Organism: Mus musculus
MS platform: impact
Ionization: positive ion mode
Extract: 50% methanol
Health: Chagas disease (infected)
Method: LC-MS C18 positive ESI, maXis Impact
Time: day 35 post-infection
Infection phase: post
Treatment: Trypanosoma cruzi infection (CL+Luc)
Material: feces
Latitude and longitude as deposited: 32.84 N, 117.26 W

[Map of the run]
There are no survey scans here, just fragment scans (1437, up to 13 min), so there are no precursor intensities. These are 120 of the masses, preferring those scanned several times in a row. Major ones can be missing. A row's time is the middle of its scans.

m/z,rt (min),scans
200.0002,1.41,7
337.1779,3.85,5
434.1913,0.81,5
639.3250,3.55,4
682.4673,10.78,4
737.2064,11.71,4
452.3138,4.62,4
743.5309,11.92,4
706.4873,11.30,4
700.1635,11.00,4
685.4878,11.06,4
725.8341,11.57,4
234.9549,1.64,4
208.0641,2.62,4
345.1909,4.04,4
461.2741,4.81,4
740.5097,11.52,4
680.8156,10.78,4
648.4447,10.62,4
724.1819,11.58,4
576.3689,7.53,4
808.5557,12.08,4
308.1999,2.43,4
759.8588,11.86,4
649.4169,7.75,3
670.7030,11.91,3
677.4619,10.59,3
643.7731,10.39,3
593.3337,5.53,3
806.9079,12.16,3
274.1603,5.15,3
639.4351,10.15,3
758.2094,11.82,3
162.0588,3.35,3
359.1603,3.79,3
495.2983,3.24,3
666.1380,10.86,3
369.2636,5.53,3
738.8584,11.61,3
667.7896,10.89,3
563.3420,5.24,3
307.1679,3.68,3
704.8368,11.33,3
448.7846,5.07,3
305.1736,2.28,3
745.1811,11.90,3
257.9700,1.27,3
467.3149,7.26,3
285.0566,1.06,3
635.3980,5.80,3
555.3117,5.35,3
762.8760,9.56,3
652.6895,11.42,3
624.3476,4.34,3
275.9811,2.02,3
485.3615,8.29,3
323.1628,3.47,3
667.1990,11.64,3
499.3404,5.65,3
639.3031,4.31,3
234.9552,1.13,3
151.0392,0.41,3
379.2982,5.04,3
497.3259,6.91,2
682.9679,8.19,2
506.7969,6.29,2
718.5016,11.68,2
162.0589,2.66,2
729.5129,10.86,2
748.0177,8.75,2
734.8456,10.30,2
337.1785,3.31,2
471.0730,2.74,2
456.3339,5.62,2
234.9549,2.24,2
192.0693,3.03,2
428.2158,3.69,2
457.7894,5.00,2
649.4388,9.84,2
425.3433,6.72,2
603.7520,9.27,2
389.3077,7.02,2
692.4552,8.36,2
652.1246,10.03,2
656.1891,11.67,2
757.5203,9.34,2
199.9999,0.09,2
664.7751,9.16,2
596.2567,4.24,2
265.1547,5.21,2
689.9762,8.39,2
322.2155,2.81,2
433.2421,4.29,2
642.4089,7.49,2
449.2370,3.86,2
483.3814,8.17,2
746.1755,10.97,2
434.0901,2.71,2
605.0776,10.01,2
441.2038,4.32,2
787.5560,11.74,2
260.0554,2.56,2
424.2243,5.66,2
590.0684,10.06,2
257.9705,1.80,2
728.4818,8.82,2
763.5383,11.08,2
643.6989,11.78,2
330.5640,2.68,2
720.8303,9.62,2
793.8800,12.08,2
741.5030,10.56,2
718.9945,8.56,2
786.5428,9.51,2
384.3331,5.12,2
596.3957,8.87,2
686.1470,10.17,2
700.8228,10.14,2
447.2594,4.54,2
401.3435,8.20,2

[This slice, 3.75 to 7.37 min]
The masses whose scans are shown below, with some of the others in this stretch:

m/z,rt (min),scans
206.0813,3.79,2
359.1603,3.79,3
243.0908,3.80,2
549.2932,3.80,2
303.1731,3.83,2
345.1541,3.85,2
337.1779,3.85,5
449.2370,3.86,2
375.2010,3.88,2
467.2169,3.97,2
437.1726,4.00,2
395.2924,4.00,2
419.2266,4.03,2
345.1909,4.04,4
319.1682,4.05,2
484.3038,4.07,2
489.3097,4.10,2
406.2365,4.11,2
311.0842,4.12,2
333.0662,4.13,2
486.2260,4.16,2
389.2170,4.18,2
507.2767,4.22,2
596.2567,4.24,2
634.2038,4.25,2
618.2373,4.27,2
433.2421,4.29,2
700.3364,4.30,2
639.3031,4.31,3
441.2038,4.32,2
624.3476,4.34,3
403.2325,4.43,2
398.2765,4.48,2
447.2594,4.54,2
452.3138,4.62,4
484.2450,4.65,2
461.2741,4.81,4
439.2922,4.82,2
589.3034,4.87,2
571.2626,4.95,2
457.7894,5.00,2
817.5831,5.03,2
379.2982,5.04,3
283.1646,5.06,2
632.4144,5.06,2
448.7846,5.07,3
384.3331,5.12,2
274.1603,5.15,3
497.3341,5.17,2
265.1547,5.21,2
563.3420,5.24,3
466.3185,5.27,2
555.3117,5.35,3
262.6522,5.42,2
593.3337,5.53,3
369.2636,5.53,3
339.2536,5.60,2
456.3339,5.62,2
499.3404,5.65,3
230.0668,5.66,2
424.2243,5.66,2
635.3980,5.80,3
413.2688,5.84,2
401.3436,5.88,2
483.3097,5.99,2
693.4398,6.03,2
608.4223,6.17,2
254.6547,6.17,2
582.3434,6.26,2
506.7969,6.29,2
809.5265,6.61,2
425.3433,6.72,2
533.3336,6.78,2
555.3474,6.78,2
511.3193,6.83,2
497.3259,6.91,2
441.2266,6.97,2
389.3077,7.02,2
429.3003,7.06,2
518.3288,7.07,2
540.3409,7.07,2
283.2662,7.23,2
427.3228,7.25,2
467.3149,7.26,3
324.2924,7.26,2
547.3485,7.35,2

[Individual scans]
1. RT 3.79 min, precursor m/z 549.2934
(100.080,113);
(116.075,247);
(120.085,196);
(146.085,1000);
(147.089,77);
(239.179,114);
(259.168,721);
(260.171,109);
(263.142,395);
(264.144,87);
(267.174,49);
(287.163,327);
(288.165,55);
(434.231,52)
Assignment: Ion formula probably C27H41N4O8+.
Annotated peaks:
- 434.231 C22H32N3O6+ (C5H9NO2 lost)
- 287.163 C13H23N2O5+
- 267.174 C14H23N2O3+
- 259.168 C12H23N2O4+
- 146.085 C9H10N2+•

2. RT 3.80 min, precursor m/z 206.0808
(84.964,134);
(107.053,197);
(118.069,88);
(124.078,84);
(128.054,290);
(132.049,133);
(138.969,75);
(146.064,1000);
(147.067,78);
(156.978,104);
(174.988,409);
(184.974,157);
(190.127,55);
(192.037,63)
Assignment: Ion formula probably C11H12NO3+. This scan alone may not settle the call. Much of the strong signal is not assigned to this ion.

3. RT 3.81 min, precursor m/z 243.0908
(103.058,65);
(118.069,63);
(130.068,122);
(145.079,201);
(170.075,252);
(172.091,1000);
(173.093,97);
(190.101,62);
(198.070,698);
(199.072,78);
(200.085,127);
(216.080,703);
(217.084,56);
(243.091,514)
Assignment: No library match. Candidate ion formulas, none certain: C11H16ClN2O2+, score 0.63; C10H16N2O3P+, score 0.17. Top candidate: [M+H]+ of C11H15ClN2O2. If C11H16ClN2O2+: fragments: 216.080 C10H15ClNO2+, 200.085 C10H15ClNO+, 198.070 C10H13ClNO+, 172.091 C9H15ClN+, 170.075 C9H13ClN+, 145.079 C8H14Cl+. Losses from the precursor: HCN to 216.080, HNCO to 200.085, CH3NO to 198.070.

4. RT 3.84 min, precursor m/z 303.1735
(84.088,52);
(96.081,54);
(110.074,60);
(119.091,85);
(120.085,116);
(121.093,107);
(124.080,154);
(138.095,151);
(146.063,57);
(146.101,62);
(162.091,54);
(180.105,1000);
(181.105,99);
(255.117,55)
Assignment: Ion formula probably C17H23N2O3+. This scan alone may not settle the call. Much of the strong signal is not assigned to this ion.

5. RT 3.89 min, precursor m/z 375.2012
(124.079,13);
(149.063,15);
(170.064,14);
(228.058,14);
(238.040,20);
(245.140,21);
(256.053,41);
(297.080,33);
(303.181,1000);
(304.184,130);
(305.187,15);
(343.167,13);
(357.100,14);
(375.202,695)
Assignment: Likely formula C16H32O8 ([M+Na]+, ion C16H32NaO8+). Class: Carboxylic acids and derivatives. This scan alone may not settle the call.
Structure candidates for C16H32O8 [M+Na]+, most likely first:
- 8% CCCOCCOCCOCCOCCOCCOCCC(=O)O
- 6% CC(C)OCCOCCOCCOCCOCCOCCC(=O)O
- 86% something else

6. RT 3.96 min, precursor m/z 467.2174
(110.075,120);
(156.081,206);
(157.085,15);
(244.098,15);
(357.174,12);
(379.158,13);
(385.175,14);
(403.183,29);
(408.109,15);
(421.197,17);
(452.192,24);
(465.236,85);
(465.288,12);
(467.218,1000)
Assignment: Ion formula probably C24H32N2NaO6+. Another ion of the same compound would help confirm this.

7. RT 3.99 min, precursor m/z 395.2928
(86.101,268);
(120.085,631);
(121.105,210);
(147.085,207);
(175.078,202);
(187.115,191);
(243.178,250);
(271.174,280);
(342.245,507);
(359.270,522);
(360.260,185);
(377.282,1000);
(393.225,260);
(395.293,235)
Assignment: Likely formula C22H38N2O4 ([M+H]+, ion C22H39N2O4+). Much of the strong signal is not assigned to this ion.

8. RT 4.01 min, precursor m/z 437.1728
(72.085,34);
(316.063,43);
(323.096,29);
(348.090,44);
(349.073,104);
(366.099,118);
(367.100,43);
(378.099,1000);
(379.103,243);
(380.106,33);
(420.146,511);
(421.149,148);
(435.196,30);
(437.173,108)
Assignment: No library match. Candidate ion formulas, none certain: C24H25N2O6+, score 0.72; C16H29N4O8S+, score 0.18. If C24H25N2O6+: assigned ions: 420.146 C24H22NO6+, 378.099 C21H16NO6+, 366.099 C20H16NO6+, 349.073 C20H13O6+, 348.090 C20H14NO5+. Losses from the precursor: NH3 to 420.146, C3H9N to 378.099.

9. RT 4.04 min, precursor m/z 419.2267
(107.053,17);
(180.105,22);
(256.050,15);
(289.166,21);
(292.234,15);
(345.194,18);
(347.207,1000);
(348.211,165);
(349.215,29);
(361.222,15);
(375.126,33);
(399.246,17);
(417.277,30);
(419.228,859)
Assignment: Likely formula C18H36O9 ([M+Na]+, ion C18H36NaO9+). Class: Carboxylic acids and derivatives.
Structure candidates for C18H36O9 [M+Na]+, most likely first:
- 6% CCCOCCOCCOCCOCCOCCOCCOCCC(=O)O
- 4% O=C(O)CCOCCCOCCCOCCCOCCCOCC(O)CO (in silico)
- 4% CC(C)OCCOCCOCCOCCOCCOCCOCCC(=O)O
- 3% COCCOCCOCCOCCOCCCOCCCOCCC(=O)O (in silico)
- 83% something else

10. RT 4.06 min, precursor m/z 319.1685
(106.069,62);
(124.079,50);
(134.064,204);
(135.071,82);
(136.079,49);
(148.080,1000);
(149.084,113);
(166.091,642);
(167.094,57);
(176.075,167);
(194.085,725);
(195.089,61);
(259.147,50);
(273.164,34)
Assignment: Ion formula C17H23N2O4+; adduct and structure open. This scan alone may not settle the call. Much of the strong signal is not assigned to this ion.

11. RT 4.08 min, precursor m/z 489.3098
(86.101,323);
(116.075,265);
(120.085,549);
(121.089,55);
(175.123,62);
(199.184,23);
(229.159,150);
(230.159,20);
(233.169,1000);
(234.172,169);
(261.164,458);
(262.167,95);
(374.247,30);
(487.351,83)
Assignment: Likely formula C26H40N4O5 ([M+H]+, ion C26H41N4O5+). Much of the strong signal is not assigned to this ion.

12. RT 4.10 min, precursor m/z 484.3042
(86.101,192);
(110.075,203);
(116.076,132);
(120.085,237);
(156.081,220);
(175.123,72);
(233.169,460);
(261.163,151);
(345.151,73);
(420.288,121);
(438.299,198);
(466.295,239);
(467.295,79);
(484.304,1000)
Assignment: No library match. Candidate ion formulas, none certain: C28H42N3O2S+, score 0.09. Losses from the precursor: H2O to 466.295, CH2O2 to 438.299, CH2O2 + H2O to 420.288.

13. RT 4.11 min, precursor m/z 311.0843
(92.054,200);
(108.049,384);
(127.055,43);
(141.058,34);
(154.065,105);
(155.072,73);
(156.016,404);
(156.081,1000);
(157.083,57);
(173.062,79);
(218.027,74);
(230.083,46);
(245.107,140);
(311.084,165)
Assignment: [M+H]+ of C12H14N4O4S, probably Sulfadimethoxine, COc1cc(NS(=O)(=O)c2ccc(N)cc2)nc(OC)n1. Class: Benzene and substituted derivatives.
Structure candidates for C12H14N4O4S [M+H]+, most likely first:
- 79% Sulfadimethoxine, COc1cc(NS(=O)(=O)c2ccc(N)cc2)nc(OC)n1
- 9% sulphamoprine, COc1cc(OC)nc(NS(=O)(=O)c2ccc(N)cc2)n1
- 5% Sulfadoxine, COc1ncnc(NS(=O)(=O)c2ccc(N)cc2)c1OC
- 7% something else
Annotated peaks:
- 311.084 C12H15N4O4S+ (precursor)
- 156.081 C11H10N+ (CH5N3O4S lost)
- 155.072 C8H11O3+ (C4H4N4OS lost)
- 127.055 C10H7+ (C2H8N4O4S lost)
- 108.049 C3H10NOS+
- 92.054 C3H10NS+

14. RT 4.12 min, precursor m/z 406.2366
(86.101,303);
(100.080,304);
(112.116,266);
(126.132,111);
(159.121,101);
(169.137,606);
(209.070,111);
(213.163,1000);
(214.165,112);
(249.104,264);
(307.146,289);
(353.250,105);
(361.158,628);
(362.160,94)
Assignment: Ion formula probably C21H32N3O5+. This scan alone may not settle the call. Much of the strong signal is not assigned to this ion.

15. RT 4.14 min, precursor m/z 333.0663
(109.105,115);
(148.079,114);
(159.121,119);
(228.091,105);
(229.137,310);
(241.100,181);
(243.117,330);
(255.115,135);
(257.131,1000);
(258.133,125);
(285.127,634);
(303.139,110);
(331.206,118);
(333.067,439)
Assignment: Comes out with scan 13, and the two masses fit one molecule, C12H14N4O4S, as [M+H]+ there and [M+Na]+ here. So this ion is probably C12H14N4NaO4S+.

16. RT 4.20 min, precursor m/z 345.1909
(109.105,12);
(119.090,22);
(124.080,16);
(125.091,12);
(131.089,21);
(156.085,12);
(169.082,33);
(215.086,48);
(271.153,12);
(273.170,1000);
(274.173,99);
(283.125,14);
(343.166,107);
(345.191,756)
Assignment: Likely formula C15H30O7 ([M+Na]+, ion C15H30NaO7+). This scan alone may not settle the call.
Structure candidates for C15H30O7 [M+Na]+, most likely first:
- 39% CCCCOCCOCCOCCOCCOCCC(=O)O
- 7% CC(O)COC(C)COC(C)COC(C)COCCC(=O)O
- 54% something else

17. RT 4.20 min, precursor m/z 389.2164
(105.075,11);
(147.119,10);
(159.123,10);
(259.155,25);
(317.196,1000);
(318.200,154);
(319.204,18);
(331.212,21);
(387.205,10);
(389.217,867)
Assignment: Ion formula probably C17H34NaO8+.
Structure candidates for C17H34O8 [M+Na]+, most likely first:
- 37% CCCCOCCOCCOCCOCCOCCOCCC(=O)O
- 63% something else

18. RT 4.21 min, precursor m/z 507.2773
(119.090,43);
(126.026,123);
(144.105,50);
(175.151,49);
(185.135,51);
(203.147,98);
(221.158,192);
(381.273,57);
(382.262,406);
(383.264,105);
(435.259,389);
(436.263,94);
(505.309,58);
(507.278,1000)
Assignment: Ion formula probably C23H43N2O8S+.
Annotated peaks:
- 507.278 C23H43N2O8S+ (precursor)
- 221.158 C11H25O2S+
- 203.147 C11H23OS+
- 126.026 C5H6N2S+•
- 119.090 C6H15S+

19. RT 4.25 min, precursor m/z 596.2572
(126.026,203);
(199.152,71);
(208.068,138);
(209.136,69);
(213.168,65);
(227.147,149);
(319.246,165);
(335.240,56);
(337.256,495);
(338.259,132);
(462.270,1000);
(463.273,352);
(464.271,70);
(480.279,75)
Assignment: [M+H]+ of C26H45NO10S2; a weak lead is 3-Sulfocholyltaurine, CC(CCC(=O)NCCS(=O)(=O)O)C1CCC2C3C(O)CC4CC(OS(=O)(=O)O)CCC4(C)C3CC(O)C12C or something close to it. Class: Steroids and steroid derivatives.
Structure candidates for C26H45NO10S2 [M+H]+, most likely first:
- 40% 3-Sulfocholyltaurine, CC(CCC(=O)NCCS(=O)(=O)O)C1CCC2C3C(O)CC4CC(OS(=O)(=O)O)CCC4(C)C3CC(O)C12C
- 13% CC(CCC(=O)NCCS(=O)(=O)O)C1CCC2C3C(OS(=O)(=O)O)CC4CC(O)CCC4(C)C3CC(O)C12C
- 6% CC(CCC(=O)NCCS(=O)(=O)O)C1CCC2C3C(OS(=O)(=O)O)C(O)C4CC(O)CCC4(C)C3CCC12C
- 41% something else
Annotated peaks:
- 464.271 C22H42NO7S+ (C4H4O3S lost)
- 462.270 C22H40NO9+ (C4H6OS2 lost)
- 227.147 C13H23OS+
- 213.168 C13H25S+
- 209.136 C13H21S+
- 199.152 C12H23S+

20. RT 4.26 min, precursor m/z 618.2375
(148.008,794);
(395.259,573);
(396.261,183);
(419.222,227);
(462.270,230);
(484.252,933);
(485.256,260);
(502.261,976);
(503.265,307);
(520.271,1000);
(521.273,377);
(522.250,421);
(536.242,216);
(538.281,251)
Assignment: Comes out with scan 19, and together they fit one molecule, C26H45NO10S2, as [M+H]+ there and [M+Na]+ here. So this ion is probably C26H45NNaO10S2+.
Annotated peaks:
- 538.281 C26H45NNaO7S+ (SO3 lost)
- 148.008 C4H6NO3S+

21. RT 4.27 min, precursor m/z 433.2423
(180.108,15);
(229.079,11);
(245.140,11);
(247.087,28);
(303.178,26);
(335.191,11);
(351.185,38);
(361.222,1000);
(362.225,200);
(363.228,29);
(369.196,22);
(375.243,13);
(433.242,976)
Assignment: Likely formula C19H38O9 ([M+Na]+, ion C19H38NaO9+). Class: Carboxylic acids and derivatives.
Structure candidates for C19H38O9 [M+Na]+, most likely first:
- 23% CCCCOCCOCCOCCOCCOCCOCCOCCC(=O)O
- 77% something else

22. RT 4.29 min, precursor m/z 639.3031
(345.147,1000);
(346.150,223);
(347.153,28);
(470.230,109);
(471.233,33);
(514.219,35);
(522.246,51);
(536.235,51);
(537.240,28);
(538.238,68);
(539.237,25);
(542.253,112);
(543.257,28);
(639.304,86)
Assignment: Ion formula probably C33H43N4O9+. Class: Tetrapyrroles and derivatives. This scan alone may not settle the call.
Annotated peaks:
- 542.253 C28H36N3O8+ (C5H7NO lost)
- 538.238 C32H32N3O5+
- 536.235 C30H34NO8+ (C3H9N3O lost)
- 522.246 C25H36N3O9+ (C8H7N lost)
- 470.230 C25H32N3O6+ (C8H11NO3 lost)
- 345.147 C18H21N2O5+

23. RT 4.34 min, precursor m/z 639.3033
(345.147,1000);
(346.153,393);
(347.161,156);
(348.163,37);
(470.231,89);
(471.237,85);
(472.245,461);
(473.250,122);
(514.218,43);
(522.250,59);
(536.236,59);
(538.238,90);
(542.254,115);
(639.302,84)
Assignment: Ion formula probably C33H43N4O9+. Class: Tetrapyrroles and derivatives.
Annotated peaks:
- 639.302 C33H43N4O9+ (precursor)
- 542.254 C28H36N3O8+ (C5H7NO lost)
- 538.238 C32H32N3O5+
- 514.218 C26H32N3O8+ (C7H11NO lost)
- 472.245 C25H34N3O6+ (C8H9NO3 lost)
- 470.231 C25H32N3O6+ (C8H11NO3 lost)
- 346.153 C15H24NO8+
- 345.147 C18H21N2O5+

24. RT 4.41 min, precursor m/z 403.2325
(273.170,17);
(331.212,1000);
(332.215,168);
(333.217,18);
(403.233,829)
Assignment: Likely formula C18H36O8 ([M+Na]+, ion C18H36NaO8+).

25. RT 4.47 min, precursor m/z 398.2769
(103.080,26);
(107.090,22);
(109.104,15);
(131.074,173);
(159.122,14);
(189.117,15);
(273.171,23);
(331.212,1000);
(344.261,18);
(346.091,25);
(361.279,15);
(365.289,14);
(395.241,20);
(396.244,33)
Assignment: Comes out with scan 24, and the two masses fit one molecule, C18H36O8, as [M+Na]+ there and [M+NH4]+ here. The ion is then C18H40NO8+.
Annotated peaks:
- 331.212 C17H31O6+

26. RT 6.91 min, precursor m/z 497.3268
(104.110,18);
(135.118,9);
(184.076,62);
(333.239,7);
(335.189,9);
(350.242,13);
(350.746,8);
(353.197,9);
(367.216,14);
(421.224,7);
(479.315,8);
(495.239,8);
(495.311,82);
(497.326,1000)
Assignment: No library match. Candidate ion formulas, none certain: C26H45N2O7+, score 0.26. Losses from the precursor: H2O to 479.315.

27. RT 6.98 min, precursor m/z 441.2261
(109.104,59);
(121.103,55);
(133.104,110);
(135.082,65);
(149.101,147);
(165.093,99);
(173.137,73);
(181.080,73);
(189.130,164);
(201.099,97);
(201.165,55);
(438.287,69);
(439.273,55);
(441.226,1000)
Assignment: Ion formula C24H34NaO6+; adduct and structure open. This scan alone may not settle the call.

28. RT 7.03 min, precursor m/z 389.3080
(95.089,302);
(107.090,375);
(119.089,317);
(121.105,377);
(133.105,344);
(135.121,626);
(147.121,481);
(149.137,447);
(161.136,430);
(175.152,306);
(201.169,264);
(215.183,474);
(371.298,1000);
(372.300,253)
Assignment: Ion formula C25H41O3+; adduct and structure open. This scan alone may not settle the call. Much of the strong signal is not assigned to this ion.

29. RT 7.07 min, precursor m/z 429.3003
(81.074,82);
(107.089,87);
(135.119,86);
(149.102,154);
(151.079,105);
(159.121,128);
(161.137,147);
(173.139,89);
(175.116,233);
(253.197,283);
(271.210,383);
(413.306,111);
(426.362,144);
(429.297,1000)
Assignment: Ion formula probably C25H42NaO4+. Much of the strong signal is not assigned to this ion.

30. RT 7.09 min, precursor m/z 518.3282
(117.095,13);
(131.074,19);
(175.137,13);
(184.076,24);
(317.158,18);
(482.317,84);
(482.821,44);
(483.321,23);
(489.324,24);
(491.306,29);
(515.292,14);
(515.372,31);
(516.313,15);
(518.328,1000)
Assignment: Ion formula probably C26H49NO7P+. This scan alone may not settle the call.

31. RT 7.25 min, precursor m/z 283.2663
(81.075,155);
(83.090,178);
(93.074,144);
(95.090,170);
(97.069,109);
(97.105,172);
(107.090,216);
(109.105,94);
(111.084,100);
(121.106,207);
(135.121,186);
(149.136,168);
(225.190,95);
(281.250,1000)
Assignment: Ion formula probably C18H35O2+. Much of the strong signal is not assigned to this ion.

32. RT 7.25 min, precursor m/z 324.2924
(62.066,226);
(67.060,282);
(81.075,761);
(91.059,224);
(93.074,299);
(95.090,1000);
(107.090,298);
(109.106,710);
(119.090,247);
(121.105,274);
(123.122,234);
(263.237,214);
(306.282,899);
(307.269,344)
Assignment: Ion formula C20H38NO2+; adduct and structure open. This scan alone may not settle the call. Much of the strong signal is not assigned to this ion.

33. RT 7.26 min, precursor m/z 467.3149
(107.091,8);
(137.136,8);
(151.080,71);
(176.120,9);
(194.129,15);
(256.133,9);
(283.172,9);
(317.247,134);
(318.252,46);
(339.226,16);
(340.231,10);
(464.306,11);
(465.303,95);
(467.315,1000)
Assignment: Ion formula probably C28H44NaO4+. This scan alone may not settle the call.

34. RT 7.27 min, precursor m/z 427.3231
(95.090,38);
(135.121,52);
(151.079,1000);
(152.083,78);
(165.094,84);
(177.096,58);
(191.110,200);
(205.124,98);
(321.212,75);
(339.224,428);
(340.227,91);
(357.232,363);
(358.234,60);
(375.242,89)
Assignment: Likely formula C28H42O3 ([M+H]+, ion C28H43O3+). Much of the strong signal is not assigned to this ion.

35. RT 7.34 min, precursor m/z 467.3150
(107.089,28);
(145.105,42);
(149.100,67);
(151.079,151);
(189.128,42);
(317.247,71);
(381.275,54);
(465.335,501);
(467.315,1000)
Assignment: Ion formula probably C28H44NaO4+. This scan alone may not settle the call.

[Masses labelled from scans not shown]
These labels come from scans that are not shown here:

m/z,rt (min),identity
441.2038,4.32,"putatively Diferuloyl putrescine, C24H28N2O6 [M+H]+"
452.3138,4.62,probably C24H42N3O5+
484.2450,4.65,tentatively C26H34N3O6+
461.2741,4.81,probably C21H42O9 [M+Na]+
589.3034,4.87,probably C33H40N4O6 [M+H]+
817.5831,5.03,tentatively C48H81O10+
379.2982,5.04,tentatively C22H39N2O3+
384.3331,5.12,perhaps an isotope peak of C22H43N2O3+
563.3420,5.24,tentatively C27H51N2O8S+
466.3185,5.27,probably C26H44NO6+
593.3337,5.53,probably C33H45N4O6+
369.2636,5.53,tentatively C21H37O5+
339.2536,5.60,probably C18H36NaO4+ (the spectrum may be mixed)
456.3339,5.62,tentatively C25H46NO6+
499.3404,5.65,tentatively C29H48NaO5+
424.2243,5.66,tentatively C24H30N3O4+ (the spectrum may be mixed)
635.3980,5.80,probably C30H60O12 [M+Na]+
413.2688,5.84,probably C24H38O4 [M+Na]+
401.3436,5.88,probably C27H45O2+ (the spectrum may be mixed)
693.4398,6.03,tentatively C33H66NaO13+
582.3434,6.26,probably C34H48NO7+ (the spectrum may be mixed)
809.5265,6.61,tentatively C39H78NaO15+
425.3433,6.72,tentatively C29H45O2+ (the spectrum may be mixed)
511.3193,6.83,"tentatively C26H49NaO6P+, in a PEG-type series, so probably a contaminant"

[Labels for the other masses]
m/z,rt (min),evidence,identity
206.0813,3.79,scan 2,tentatively C11H12NO3+ (the spectrum may be mixed)
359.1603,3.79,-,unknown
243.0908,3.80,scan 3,unknown
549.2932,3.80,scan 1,tentatively C27H41N4O8+
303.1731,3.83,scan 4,tentatively C17H23N2O3+ (the spectrum may be mixed)
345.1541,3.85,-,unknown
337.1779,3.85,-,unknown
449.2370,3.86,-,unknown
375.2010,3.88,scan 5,probably C16H32O8 [M+Na]+
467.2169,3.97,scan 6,tentatively C24H32N2NaO6+
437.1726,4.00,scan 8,unknown
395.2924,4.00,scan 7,probably C22H38N2O4 [M+H]+ (the spectrum may be mixed)
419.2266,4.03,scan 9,probably C18H36O9 [M+Na]+
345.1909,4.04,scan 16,probably C15H30O7 [M+Na]+
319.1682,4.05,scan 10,probably C17H23N2O4+ (the spectrum may be mixed)
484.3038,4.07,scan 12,unknown
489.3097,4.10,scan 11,probably C26H40N4O5 [M+H]+ (the spectrum may be mixed)
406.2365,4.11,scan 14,tentatively C21H32N3O5+ (the spectrum may be mixed)
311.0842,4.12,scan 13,"likely Sulfadimethoxine, C12H14N4O4S [M+H]+, often an added standard"
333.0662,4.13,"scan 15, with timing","probably [M+Na]+ of the molecule that gives 311.0842 (likely Sulfadimethoxine), often an added standard"
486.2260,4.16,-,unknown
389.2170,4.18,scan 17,tentatively C17H34NaO8+
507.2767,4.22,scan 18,tentatively C23H43N2O8S+
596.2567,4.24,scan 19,"tentatively 3-Sulfocholyltaurine or an isomer, C26H45NO10S2 [M+H]+"
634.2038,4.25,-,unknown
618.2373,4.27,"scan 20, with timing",probably [M+Na]+ of the molecule that gives 596.2567 (tentatively 3-Sulfocholyltaurine or an isomer)
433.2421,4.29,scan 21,probably C19H38O9 [M+Na]+
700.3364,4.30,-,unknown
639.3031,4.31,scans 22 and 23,tentatively C33H43N4O9+
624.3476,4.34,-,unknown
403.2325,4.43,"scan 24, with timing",probably [M+Na]+ of the molecule that gives 398.2765 (C18H36O8)
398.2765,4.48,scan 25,probably C18H36O8 [M+NH4]+
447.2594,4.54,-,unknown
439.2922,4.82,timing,probably [M+H]+ of the molecule that gives 461.2741 (C21H42O9)
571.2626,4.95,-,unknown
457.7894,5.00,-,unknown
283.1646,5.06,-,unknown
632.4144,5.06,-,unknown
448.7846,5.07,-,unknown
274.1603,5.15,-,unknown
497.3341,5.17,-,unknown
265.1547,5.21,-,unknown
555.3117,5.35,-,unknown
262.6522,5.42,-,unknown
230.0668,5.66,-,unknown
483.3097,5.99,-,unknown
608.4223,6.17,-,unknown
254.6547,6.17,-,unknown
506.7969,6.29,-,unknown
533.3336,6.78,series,"probably a PEG-type polymer or detergent, one of a series 44.026 Da apart in neutral mass"
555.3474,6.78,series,"probably a PEG-type polymer or detergent, one of a series 44.026 Da apart in neutral mass"
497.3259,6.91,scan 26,unknown
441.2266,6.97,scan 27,probably C24H34NaO6+
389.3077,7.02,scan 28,probably C25H41O3+ (the spectrum may be mixed)
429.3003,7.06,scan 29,tentatively C25H42NaO4+ (the spectrum may be mixed)
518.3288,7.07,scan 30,"tentatively C26H49NO7P+, in a PEG-type series, so probably a contaminant"
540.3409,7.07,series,"probably a PEG-type polymer or detergent, one of a series 44.026 Da apart in neutral mass"
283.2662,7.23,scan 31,tentatively C18H35O2+ (the spectrum may be mixed)
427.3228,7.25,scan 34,probably C28H42O3 [M+H]+ (the spectrum may be mixed)
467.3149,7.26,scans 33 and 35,tentatively C28H44NaO4+
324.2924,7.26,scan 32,probably C20H38NO2+ (the spectrum may be mixed)
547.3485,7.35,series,"probably a PEG-type polymer or detergent, one of a series 44.026 Da apart in neutral mass"

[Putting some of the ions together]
- At 4.12 min, 2 masses probably come from one molecule, likely Sulfadimethoxine (C12H14N4O4S), often an added standard: 311.0842 [M+H]+ and 333.0662 [M+Na]+.
- At 4.24 min, 2 masses probably come from one molecule, tentatively 3-Sulfocholyltaurine or an isomer (C26H45NO10S2): 596.2567 [M+H]+ and 618.2373 [M+Na]+.
- At 4.48 min, 2 masses probably come from one molecule, C18H36O8: 398.2765 [M+NH4]+ and 403.2325 [M+Na]+.
- At 4.81 min, 2 masses probably come from one molecule, C21H42O9: 461.2741 [M+Na]+ and 439.2922 [M+H]+.